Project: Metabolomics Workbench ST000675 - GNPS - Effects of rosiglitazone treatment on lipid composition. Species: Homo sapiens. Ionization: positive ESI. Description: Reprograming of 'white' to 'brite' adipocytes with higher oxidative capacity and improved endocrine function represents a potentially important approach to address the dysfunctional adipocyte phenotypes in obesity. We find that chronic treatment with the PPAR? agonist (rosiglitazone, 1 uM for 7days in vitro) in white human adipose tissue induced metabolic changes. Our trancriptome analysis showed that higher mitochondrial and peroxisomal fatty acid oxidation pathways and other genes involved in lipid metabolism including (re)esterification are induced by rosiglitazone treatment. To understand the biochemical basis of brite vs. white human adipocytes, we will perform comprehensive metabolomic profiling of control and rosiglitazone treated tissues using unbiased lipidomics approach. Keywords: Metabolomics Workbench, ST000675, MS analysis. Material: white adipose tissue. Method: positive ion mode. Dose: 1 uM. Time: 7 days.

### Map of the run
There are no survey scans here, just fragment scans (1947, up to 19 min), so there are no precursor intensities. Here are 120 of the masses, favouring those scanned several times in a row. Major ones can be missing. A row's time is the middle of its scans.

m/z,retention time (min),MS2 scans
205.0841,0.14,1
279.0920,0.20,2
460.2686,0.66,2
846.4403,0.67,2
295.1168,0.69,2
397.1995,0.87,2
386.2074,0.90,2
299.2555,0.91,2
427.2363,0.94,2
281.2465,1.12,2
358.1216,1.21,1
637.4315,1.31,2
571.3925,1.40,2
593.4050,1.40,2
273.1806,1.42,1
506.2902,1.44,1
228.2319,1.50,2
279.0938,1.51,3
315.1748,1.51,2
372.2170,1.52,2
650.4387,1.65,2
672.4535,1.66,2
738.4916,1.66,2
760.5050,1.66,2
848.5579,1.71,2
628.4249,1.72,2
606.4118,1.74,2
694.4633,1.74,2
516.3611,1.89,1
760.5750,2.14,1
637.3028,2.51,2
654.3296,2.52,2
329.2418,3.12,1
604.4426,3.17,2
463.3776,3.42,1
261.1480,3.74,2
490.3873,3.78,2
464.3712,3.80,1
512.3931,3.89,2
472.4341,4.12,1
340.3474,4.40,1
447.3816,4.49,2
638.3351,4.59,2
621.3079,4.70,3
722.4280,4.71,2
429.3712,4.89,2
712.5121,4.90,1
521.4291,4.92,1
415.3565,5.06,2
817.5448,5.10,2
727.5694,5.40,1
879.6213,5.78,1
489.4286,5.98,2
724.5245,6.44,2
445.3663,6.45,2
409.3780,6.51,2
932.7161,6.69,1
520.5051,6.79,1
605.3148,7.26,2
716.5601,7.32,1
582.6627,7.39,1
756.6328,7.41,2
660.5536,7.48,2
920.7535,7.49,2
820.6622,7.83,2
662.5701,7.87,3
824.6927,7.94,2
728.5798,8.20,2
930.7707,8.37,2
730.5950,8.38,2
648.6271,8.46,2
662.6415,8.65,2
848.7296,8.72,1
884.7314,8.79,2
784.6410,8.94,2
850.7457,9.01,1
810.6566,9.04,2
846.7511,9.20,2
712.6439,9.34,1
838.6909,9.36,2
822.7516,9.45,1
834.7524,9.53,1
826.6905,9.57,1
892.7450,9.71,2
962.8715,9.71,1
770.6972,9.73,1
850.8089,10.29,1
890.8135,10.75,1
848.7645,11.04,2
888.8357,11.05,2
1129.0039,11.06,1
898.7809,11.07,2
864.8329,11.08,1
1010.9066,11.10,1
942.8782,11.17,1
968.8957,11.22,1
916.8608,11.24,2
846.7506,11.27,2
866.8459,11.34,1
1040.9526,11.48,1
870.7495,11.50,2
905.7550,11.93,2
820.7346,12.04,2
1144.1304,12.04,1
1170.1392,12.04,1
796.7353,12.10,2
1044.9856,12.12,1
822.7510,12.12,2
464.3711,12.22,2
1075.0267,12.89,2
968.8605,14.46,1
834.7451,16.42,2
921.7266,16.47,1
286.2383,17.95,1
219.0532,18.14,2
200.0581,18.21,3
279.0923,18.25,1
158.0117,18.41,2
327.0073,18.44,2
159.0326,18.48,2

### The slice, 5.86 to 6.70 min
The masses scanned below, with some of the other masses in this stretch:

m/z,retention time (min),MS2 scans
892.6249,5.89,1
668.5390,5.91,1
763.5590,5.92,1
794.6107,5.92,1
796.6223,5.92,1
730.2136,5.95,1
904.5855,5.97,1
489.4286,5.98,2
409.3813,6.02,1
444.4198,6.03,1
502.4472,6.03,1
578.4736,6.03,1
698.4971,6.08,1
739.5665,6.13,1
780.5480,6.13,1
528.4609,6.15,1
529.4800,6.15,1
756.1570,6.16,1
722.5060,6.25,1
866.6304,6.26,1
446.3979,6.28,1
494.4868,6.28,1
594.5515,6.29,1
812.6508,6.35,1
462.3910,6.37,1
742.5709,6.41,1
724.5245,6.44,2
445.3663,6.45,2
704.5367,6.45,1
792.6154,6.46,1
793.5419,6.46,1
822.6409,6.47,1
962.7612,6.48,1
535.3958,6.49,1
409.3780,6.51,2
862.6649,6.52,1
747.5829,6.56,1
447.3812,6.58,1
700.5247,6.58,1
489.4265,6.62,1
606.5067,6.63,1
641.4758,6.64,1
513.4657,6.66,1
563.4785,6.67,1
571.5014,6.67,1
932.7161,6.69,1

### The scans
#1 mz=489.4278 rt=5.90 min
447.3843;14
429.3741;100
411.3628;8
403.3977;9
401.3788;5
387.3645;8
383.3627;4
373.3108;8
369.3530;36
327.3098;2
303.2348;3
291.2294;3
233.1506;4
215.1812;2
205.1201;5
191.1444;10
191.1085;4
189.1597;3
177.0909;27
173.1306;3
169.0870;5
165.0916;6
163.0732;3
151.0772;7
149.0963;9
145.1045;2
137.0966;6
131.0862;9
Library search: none. Ranked ion formulas (unconfirmed): C32H57O3+, score 0.76. If right, neutral C32H56O3, [M+H]+. Under C32H57O3+: assigned ions: 447.3843 C29H51O3+, 429.3741 C29H49O2+, 411.3628 C29H47O+, 403.3977 C28H51O+, 401.3788 C28H49O+, 387.3645 C27H47O+, 373.3108 C25H41O2+, 369.3530 C27H45+, 191.1444 C13H19O+, 177.0909 C11H13O2+, 169.0870 C9H13O3+, 165.0916 C10H13O2+, 149.0963 C10H13O+, 137.0966 C9H13O+, 131.0862 C10H11+. Mass differences fit C3H6 to 447.3843.

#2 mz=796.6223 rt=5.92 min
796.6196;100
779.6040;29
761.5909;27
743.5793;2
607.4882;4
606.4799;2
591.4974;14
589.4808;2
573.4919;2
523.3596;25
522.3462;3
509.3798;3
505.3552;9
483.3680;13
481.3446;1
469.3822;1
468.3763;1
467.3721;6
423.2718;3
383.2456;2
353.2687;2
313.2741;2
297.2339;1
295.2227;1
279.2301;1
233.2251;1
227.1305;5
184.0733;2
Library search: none. Formula: undetermined. Mass differences fit NH3 to 779.6040, H2O + NH3 to 761.5909.

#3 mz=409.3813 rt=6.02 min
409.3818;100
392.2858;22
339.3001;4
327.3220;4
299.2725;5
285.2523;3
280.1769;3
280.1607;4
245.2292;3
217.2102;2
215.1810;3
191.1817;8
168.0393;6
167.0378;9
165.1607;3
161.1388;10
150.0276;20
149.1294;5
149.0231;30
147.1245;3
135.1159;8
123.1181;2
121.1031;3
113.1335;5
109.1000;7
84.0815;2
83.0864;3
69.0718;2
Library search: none. Formula: undetermined. Small ions: 168.0393 C6H6N3O3+, 161.1388 C6H17N4O+, 147.1245 C5H15N4O+, 123.1181 C9H15+, 113.1335 C8H17+, 84.0815 C5H10N+, 83.0864 C6H11+.

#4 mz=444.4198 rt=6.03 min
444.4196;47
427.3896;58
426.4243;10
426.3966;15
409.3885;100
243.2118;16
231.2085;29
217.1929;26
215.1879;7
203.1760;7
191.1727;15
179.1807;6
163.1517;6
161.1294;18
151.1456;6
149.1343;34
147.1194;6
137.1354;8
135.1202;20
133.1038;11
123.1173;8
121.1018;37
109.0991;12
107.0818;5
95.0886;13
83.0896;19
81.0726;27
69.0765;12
Ion formula probably C30H54NO+. A better scan would help confirm this.

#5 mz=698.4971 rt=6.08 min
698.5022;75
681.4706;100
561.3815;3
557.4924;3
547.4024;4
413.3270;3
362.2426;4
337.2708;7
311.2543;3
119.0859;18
Ion formula probably C42H68NO7+. Estimated probability 0.58.
Peak assignments:
119.0859 = C9H11+
681.4706 = C42H65O7+ (loss of NH3)
698.5022 = precursor
Ranked candidates for C42H64O7 [M+NH4]+:
CCCCCCCCCCCCCCCCCC(=O)OCC(O)C1OC(c2ccc(C)c(C)c2)OC2COC(c3ccc(C)c(C)c3)OC21: 0.14
none of these: 0.86

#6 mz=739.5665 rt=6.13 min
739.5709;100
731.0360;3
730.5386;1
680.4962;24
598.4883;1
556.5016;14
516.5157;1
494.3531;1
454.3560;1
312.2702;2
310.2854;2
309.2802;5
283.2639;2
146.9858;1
Likely formula C40H81N2O6P ([M+Na]+, ion C40H81N2NaO6P+). Estimated probability 0.85. Class: Sphingolipids.
Peak assignments:
283.2639 = C18H35O2+
309.2802 = C20H37O2+
312.2702 = C22H34N+
680.4962 = C37H72NNaO6P+ (loss of C3H9N)
739.5709 = precursor

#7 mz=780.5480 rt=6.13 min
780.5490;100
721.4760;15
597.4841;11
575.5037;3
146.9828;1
Likely formula C42H80NO8P ([M+Na]+, ion C42H80NNaO8P+). Estimated probability 0.80. Class: Glycerophospholipids.
Peak assignments:
146.9828 = C2H5NaO4P+
721.4760 = C39H71NaO8P+ (loss of C3H9N)
780.5490 = precursor

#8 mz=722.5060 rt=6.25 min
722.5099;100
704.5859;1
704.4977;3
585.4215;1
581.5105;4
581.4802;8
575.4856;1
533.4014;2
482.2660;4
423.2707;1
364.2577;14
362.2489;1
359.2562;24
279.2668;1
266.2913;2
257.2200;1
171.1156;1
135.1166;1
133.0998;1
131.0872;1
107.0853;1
Tentatively the lipid PE O-36:6 (C41H72NO7P, [M+H]+). Estimated probability 0.57.
Peak assignments:
359.2562 = C23H35O3+
482.2660 = C25H41NO6P+
704.4977 = C41H71NO6P+ (loss of H2O)
722.5099 = precursor

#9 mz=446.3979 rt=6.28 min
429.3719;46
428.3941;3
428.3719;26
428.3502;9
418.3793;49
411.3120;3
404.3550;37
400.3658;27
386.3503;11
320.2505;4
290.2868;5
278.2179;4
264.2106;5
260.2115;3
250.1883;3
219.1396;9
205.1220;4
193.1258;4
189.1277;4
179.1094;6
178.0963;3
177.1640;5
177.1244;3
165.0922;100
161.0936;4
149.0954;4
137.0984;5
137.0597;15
Ion formula probably C29H52NO2+. Estimated probability 0.84.
Peak assignments:
137.0597 = C8H9O2+
149.0954 = C10H13O+
165.0922 = C10H13O2+
177.1640 = C13H21+
219.1396 = C14H19O2+
290.2868 = C20H36N+
404.3550 = C26H46NO2+ (loss of C3H6)
429.3719 = C29H49O2+ (loss of NH3)

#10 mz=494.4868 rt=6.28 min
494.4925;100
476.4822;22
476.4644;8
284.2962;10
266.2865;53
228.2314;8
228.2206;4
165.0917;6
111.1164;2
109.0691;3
Ion formula probably C32H64NO2+. A better scan would help confirm this. Estimated probability 0.71.
Peak assignments:
228.2314 = C14H30NO+
266.2865 = C18H36N+
284.2962 = C18H38NO+
476.4822 = C32H62NO+ (loss of H2O)
494.4925 = precursor
Ranked candidates for C32H63NO2 [M+H]+:
CCCCCCCCCCCCCC=CC(O)C(C)NC(=O)CCCCCCCCCCCCC (in silico): 0.08
N-[(E,2R)-1-hydroxyoctadec-4-en-2-yl]tetradecanamide, CCCCCCCCCCCCCC=CCC(CO)NC(=O)CCCCCCCCCCCCC: 0.04
none of these: 0.88

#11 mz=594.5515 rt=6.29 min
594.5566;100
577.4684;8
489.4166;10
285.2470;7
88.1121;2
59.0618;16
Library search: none. Formula: undetermined. Small ions: 88.1121 C5H14N+, 59.0618 C2H7N2+.

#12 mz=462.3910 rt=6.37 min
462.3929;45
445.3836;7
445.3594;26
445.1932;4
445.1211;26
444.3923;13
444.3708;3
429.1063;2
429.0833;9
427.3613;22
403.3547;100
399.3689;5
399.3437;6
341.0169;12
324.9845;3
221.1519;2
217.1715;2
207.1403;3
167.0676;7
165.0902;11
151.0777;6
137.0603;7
Ion formula probably C29H52NO3+. Another ion of the same compound would help confirm this. Estimated probability 0.86.
Peak assignments:
137.0603 = C8H9O2+
165.0902 = C10H13O2+
403.3547 = C27H47O2+ (loss of C2H5NO)
427.3613 = C29H47O2+ (loss of H2O + NH3)
462.3929 = precursor

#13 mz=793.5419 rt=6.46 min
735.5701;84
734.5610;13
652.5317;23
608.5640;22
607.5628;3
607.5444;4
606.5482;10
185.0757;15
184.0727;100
Tentatively the lipid SM 39:7;O4 (C44H77N2O8P, [M+H]+). Estimated probability 0.60.
Peak assignments:
184.0727 = C5H15NO4P+
606.5482 = C38H72NO4+
608.5640 = C38H74NO4+
652.5317 = C42H70NO4+

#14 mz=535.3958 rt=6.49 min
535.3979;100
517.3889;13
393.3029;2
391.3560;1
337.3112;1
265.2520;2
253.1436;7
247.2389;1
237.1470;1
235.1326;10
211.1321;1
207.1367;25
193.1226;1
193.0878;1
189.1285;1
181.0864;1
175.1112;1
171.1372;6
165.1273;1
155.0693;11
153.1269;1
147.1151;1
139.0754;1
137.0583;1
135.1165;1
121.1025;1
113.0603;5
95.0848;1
Likely formula C32H54O6 ([M+H]+, ion C32H55O6+). Estimated probability 0.88.
Peak assignments:
113.0603 = C6H9O2+
153.1269 = C10H17O+
155.0693 = C8H11O3+
171.1372 = C10H19O2+
189.1285 = C13H17O+
193.1226 = C12H17O2+
207.1367 = C13H19O2+
235.1326 = C14H19O3+
237.1470 = C14H21O3+
253.1436 = C14H21O4+
265.2520 = C18H33O+
393.3029 = C24H41O4+
517.3889 = C32H53O5+ (loss of H2O)
535.3979 = precursor

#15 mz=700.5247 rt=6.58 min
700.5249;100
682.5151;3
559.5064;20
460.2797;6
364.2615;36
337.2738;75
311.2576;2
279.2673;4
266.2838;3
Tentatively the lipid PE O-34:3 (C39H74NO7P, [M+H]+). Estimated probability 0.58.
Peak assignments:
266.2838 = C18H36N+
279.2673 = C19H35O+
337.2738 = C21H37O3+
460.2797 = C23H43NO6P+
559.5064 = C37H67O3+
700.5249 = precursor

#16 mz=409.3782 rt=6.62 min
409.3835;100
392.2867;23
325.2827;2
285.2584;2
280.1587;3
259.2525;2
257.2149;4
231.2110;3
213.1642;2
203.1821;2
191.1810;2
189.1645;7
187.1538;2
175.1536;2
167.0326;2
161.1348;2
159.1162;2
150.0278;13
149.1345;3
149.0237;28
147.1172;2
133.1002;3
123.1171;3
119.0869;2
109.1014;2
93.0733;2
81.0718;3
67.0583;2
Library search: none. Formula: undetermined. Small ions: 147.1172 C11H15+, 123.1171 C9H15+, 119.0869 C9H11+, 109.1014 C8H13+.

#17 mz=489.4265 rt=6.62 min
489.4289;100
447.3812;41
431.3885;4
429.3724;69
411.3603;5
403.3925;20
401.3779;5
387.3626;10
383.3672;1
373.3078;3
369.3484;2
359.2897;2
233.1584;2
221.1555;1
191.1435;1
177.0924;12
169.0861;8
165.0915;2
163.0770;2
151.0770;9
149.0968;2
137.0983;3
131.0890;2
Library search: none. Ranked ion formulas (unconfirmed): C32H57O3+, score 0.73. If right, neutral C32H56O3, [M+H]+. Under C32H57O3+: assigned ions: 447.3812 C29H51O3+, 431.3885 C29H51O2+, 429.3724 C29H49O2+, 411.3603 C29H47O+, 403.3925 C28H51O+, 401.3779 C28H49O+, 387.3626 C27H47O+, 177.0924 C11H13O2+, 169.0861 C9H13O3+, 151.0770 C9H11O2+. Mass differences fit C3H6 to 447.3812.

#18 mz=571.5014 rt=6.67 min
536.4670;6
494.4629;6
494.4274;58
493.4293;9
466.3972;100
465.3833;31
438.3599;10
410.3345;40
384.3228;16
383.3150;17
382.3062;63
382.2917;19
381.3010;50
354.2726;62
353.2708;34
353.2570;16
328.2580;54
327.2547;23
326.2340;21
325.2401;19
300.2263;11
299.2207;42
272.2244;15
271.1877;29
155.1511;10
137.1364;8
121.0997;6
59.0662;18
Composition C33H67N2O5+; not identified further. Another ion of the same compound would help confirm this.

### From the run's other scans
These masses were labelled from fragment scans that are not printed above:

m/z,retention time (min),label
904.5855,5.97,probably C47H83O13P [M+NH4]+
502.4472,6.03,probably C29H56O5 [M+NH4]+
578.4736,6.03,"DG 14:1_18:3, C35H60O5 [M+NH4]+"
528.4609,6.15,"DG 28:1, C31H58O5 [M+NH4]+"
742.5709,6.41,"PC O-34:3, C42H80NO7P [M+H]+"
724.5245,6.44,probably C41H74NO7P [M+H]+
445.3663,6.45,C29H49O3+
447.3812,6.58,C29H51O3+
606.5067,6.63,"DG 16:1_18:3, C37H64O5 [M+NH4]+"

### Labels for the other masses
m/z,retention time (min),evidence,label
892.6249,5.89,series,"likely a PEG-type polymer or detergent, in a series 44.026 Da apart in neutral mass"
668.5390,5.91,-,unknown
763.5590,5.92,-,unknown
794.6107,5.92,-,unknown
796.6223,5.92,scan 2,unknown
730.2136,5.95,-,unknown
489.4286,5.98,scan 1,unknown
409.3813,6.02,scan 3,unknown
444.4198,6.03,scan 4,tentatively C30H54NO+
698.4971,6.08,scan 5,tentatively C42H68NO7+
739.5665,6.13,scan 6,probably C40H81N2O6P [M+Na]+
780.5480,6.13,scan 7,probably C42H80NO8P [M+Na]+
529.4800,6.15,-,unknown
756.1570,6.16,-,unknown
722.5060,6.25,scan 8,"tentatively PE O-36:6, C41H72NO7P [M+H]+"
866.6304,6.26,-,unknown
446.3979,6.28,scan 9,tentatively C29H52NO2+
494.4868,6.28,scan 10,tentatively C32H64NO2+
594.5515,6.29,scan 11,unknown
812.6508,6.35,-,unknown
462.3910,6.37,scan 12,tentatively C29H52NO3+
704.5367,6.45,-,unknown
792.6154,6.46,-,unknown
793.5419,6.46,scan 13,"tentatively SM 39:7;O4, C44H77N2O8P [M+H]+"
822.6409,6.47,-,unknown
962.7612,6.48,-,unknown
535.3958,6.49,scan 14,probably C32H54O6 [M+H]+
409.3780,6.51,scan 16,unknown
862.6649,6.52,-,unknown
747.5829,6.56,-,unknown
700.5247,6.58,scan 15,"tentatively PE O-34:3, C39H74NO7P [M+H]+"
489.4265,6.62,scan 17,unknown
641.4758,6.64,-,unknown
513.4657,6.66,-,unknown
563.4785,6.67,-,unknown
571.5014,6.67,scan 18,probably C33H67N2O5+
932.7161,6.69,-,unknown